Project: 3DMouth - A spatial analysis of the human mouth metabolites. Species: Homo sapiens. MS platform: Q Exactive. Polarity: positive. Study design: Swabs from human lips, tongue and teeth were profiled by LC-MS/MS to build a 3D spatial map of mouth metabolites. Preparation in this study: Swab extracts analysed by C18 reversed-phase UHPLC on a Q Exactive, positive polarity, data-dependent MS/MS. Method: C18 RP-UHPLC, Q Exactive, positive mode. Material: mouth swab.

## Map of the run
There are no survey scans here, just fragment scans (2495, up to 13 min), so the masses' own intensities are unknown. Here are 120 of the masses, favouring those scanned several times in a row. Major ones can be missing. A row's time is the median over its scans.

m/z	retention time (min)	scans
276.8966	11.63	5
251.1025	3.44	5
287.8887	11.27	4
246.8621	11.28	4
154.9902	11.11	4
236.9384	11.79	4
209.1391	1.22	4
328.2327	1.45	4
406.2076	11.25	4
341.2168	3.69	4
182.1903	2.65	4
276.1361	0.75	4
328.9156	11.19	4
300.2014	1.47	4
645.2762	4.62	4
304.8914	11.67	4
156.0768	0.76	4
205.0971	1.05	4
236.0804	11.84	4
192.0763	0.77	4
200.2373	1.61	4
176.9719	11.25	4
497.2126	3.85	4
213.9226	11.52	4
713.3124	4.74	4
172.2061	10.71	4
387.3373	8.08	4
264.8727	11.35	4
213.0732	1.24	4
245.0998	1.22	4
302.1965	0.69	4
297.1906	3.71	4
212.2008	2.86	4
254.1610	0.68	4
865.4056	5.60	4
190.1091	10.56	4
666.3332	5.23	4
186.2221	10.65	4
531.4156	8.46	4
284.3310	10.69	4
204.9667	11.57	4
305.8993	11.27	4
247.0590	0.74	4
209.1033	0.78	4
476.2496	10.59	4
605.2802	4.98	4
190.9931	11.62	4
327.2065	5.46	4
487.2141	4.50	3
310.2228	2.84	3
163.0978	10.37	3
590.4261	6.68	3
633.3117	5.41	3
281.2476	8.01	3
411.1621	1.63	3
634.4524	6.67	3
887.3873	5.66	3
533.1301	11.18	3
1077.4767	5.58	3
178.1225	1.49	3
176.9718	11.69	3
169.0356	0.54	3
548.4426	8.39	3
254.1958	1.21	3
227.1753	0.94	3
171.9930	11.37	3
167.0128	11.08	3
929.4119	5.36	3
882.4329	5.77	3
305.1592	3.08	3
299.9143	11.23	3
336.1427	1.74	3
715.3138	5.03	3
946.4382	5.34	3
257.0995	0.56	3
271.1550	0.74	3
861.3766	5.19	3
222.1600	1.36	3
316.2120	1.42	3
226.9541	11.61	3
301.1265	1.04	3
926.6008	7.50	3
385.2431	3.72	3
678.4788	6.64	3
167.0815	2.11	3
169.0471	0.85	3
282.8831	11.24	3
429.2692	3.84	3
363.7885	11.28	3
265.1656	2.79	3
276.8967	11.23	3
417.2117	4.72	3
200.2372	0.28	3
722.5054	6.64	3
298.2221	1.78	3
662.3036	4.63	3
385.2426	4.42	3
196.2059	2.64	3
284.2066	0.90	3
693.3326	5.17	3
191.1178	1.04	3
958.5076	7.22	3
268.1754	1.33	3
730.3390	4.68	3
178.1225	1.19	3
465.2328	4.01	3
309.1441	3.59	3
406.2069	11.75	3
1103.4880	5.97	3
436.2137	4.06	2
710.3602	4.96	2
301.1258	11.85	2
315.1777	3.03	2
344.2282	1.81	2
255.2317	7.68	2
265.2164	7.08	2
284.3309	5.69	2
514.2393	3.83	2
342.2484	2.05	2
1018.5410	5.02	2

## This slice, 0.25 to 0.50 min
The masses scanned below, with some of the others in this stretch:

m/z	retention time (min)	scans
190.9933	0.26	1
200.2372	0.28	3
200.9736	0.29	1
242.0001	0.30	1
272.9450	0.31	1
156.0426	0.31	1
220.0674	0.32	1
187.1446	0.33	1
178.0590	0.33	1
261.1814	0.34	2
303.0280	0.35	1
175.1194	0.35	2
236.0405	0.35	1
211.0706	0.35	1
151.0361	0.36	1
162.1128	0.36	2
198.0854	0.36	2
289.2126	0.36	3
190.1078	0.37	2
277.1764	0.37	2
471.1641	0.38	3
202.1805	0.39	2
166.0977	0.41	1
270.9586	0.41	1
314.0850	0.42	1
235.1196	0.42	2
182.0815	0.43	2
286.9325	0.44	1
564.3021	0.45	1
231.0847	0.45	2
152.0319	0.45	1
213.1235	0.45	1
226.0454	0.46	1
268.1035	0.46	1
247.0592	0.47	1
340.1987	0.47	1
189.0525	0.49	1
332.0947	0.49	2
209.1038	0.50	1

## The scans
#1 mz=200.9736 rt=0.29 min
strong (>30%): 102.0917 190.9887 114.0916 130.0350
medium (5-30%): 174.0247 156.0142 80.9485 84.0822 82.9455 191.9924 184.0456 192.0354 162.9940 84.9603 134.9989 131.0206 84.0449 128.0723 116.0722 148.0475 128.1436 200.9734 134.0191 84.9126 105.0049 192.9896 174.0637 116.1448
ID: No confident formula. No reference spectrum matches.

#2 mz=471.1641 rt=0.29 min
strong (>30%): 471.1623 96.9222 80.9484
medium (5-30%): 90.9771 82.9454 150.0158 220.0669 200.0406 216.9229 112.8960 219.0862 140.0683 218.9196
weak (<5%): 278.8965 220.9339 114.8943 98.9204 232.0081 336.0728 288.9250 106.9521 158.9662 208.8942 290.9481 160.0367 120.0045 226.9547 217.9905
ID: Ion formula probably C20H32KO10+. This ion alone may not settle the call.

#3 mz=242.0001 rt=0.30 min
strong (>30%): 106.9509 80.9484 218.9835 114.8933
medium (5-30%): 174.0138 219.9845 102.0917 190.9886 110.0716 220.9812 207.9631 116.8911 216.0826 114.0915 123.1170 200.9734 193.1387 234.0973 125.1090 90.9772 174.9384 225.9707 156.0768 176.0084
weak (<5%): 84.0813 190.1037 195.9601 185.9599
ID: No confident formula. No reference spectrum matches.

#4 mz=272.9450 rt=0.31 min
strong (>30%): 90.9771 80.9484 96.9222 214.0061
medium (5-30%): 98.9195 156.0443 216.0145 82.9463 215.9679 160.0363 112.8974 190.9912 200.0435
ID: Likely inorganic or metal-containing ion. Confidence 0.80.

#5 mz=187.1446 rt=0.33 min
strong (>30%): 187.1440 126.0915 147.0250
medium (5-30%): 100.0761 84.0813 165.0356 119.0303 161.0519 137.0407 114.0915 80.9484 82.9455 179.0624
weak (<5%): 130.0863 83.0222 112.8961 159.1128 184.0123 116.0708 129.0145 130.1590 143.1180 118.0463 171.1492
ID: Ion formula probably C9H19N2O2+.

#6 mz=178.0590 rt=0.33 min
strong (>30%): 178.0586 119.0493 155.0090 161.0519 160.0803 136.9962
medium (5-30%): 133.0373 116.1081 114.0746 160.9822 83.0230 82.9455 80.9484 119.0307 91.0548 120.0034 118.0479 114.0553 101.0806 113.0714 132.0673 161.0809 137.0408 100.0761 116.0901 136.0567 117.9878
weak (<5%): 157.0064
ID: Precursor loses CH3NO to 133.0373. Composition C6H9N3NaO2+; not identified further. This ion alone may not settle the call. Much of the strong signal is not assigned to this ion.

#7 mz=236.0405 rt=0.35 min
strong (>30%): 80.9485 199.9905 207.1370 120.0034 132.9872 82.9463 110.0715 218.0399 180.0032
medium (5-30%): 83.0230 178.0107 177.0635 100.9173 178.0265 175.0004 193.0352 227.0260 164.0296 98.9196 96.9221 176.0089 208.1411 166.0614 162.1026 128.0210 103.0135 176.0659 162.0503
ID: Precursor loses HNCO to 193.0352. Composition C6H12KN3NaO3+; not identified further. This ion alone may not settle the call.

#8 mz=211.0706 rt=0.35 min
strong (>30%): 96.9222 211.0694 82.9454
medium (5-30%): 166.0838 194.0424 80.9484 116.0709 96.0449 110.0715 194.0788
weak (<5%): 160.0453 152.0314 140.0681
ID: By mass alone: 116.0709 C5H10NO2+, 96.0449 C5H6NO+. No confident formula. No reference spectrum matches.

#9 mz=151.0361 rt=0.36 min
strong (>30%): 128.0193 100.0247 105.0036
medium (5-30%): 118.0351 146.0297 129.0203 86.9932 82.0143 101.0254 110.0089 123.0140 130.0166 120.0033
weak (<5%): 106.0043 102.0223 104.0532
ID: Reads as magnesium adduct ion (MgC5H7N2O2+). Confidence 0.79.

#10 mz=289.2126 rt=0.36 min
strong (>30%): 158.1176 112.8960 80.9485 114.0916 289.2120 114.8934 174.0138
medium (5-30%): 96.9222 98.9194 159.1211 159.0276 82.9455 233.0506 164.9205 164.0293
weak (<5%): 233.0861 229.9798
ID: Ion formula probably C14H29N2O4+. Much of the strong signal is not assigned to this ion.

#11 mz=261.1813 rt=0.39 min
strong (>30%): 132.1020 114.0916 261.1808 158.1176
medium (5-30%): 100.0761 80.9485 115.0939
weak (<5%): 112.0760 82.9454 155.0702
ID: Ion formula probably C12H25N2O4+. Confidence 0.85.

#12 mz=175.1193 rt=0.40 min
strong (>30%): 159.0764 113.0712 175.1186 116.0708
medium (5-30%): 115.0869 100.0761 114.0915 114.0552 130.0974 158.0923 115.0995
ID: Precursor loses CH3NO to 130.0974. Composition C6H15N4O2+; not identified further. Confidence 0.92.

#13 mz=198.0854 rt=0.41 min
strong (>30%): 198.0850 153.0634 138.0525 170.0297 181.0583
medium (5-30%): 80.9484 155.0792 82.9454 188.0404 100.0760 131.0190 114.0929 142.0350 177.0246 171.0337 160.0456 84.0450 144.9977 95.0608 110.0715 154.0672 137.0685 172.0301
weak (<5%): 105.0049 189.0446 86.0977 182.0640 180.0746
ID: Precursor loses NH3 to 181.0583, CH3NO to 153.0634. Likely formula C6H13N3O3 ([M+Na]+, ion C6H13N3NaO3+). Confidence 0.86.
Chance of each structure for C6H13N3O3 [M+Na]+:
Citrulline, NC(=O)NCCCC(N)C(=O)O 0.35
none of these 0.65

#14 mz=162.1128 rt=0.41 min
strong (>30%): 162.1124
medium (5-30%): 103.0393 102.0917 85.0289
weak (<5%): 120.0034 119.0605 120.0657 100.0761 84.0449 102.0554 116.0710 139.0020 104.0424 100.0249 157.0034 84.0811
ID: Composition C7H16NO3+; not identified further. Confidence 1.00.

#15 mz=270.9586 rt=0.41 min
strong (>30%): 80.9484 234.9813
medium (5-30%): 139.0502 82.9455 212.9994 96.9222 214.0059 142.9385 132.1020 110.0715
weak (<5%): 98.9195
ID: Likely inorganic or metal-containing ion. Confidence 0.80.

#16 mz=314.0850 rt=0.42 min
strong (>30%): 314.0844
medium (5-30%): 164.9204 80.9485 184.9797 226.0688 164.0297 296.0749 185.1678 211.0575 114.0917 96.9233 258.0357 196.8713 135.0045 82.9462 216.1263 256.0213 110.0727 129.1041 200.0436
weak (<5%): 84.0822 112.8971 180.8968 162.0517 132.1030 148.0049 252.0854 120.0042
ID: Precursor loses H2O to 296.0749. Ion formula probably C11H17NNaO8+.

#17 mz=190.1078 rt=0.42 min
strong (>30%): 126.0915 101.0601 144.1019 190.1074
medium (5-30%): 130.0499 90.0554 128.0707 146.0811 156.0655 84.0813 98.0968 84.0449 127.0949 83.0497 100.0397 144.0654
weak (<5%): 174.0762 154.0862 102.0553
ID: Precursor loses CH2O2 to 144.1019, CH2O2 + H2O to 126.0915. Composition C8H16NO4+; not identified further. This scan alone may not settle the call. Confidence 0.90.

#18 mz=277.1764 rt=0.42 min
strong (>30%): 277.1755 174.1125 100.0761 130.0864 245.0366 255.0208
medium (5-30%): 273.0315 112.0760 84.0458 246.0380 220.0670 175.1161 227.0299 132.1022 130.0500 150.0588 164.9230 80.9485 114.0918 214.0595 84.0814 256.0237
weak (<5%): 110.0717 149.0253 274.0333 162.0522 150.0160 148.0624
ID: Likely formula C12H24N2O5 ([M+H]+, ion C12H25N2O5+). This scan alone may not settle the call. Confidence 0.80.
Chance of each structure for C12H24N2O5 [M+H]+:
[O-][N+]1(CCOCC[N+]2([O-])CCOCC2)CCOCC1 (in silico) 0.12
4-[2-(2-morpholin-4-yloxyethoxy)ethoxy]morpholine, C(CON1CCOCC1)OCCON1CCOCC1 0.03
none of these 0.85

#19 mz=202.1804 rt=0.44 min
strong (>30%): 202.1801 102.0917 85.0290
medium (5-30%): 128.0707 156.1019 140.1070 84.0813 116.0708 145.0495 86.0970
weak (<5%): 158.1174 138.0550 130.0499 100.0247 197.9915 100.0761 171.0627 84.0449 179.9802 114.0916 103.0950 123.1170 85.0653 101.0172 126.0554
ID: Likely formula C11H23NO2 ([M+H]+, ion C11H24NO2+). Confidence 0.81.
Chance of each structure for C11H23NO2 [M+H]+:
4-Hydroxy-1-(2-hydroxyethyl)-2,2,6,6-tetramethylpiperidine, CC1(C)CC(O)CC(C)(C)N1CCO 0.19
none of these 0.81

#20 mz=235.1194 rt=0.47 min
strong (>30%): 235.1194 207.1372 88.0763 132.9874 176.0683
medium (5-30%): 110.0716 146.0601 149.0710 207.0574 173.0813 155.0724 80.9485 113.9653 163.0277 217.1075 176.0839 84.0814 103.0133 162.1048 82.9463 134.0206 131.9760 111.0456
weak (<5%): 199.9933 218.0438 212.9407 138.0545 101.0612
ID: Ion formula probably C11H15N4O2+. This scan alone may not settle the call.

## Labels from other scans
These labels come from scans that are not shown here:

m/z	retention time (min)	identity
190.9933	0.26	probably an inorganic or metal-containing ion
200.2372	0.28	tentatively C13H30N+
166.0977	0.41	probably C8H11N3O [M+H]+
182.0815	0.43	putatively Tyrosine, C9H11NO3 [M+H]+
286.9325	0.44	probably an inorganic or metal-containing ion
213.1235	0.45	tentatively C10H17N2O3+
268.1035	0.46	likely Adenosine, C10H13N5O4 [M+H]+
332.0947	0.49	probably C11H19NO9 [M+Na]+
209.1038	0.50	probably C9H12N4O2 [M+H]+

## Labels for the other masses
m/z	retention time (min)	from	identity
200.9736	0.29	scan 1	unknown
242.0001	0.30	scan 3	unknown
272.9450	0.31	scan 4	probably an inorganic or metal-containing ion
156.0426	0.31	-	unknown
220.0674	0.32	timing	probably [M+2Na-H]+ of the molecule that gives 198.0854 (C6H13N3O3)
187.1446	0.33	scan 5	tentatively C9H19N2O2+
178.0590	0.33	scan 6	probably C6H9N3NaO2+ (the spectrum may be mixed)
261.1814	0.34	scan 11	tentatively C12H25N2O4+
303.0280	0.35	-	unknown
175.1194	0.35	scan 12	C6H15N4O2+
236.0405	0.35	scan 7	probably C6H12KN3NaO3+
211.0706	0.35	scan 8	unknown
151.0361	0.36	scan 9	probably a magnesium adduct ion
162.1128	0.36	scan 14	C7H16NO3+
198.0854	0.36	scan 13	probably C6H13N3O3 [M+Na]+
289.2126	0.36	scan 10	tentatively C14H29N2O4+ (the spectrum may be mixed)
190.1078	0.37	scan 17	probably C8H16NO4+
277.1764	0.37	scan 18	probably C12H24N2O5 [M+H]+
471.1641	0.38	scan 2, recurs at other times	tentatively C20H32KO10+ (perhaps background, or a peak's tail)
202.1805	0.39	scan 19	probably C11H23NO2 [M+H]+
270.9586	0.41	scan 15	probably an inorganic or metal-containing ion
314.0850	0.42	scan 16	tentatively C11H17NNaO8+
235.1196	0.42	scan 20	tentatively C11H15N4O2+
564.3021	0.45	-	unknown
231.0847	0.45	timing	probably [M+Na]+ of the molecule that gives 209.1038 (C9H12N4O2)
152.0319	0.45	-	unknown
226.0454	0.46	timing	probably [M+2Na-H]+ of the molecule that gives 182.0815 (putatively Tyrosine)
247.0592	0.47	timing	probably [M+K]+ of the molecule that gives 209.1038 (C9H12N4O2)
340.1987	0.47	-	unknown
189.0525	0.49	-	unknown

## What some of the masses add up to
- At 0.36 min, 2 masses probably come from one molecule, C6H13N3O3: 198.0854 [M+Na]+ and 220.0674 [M+2Na-H]+.
- At 0.43 min, 2 masses probably come from one molecule, putatively Tyrosine (C9H11NO3): 182.0815 [M+H]+ and 226.0454 [M+2Na-H]+.
- At 0.50 min, 3 masses probably come from one molecule, C9H12N4O2: 209.1038 [M+H]+, 231.0847 [M+Na]+ and 247.0592 [M+K]+.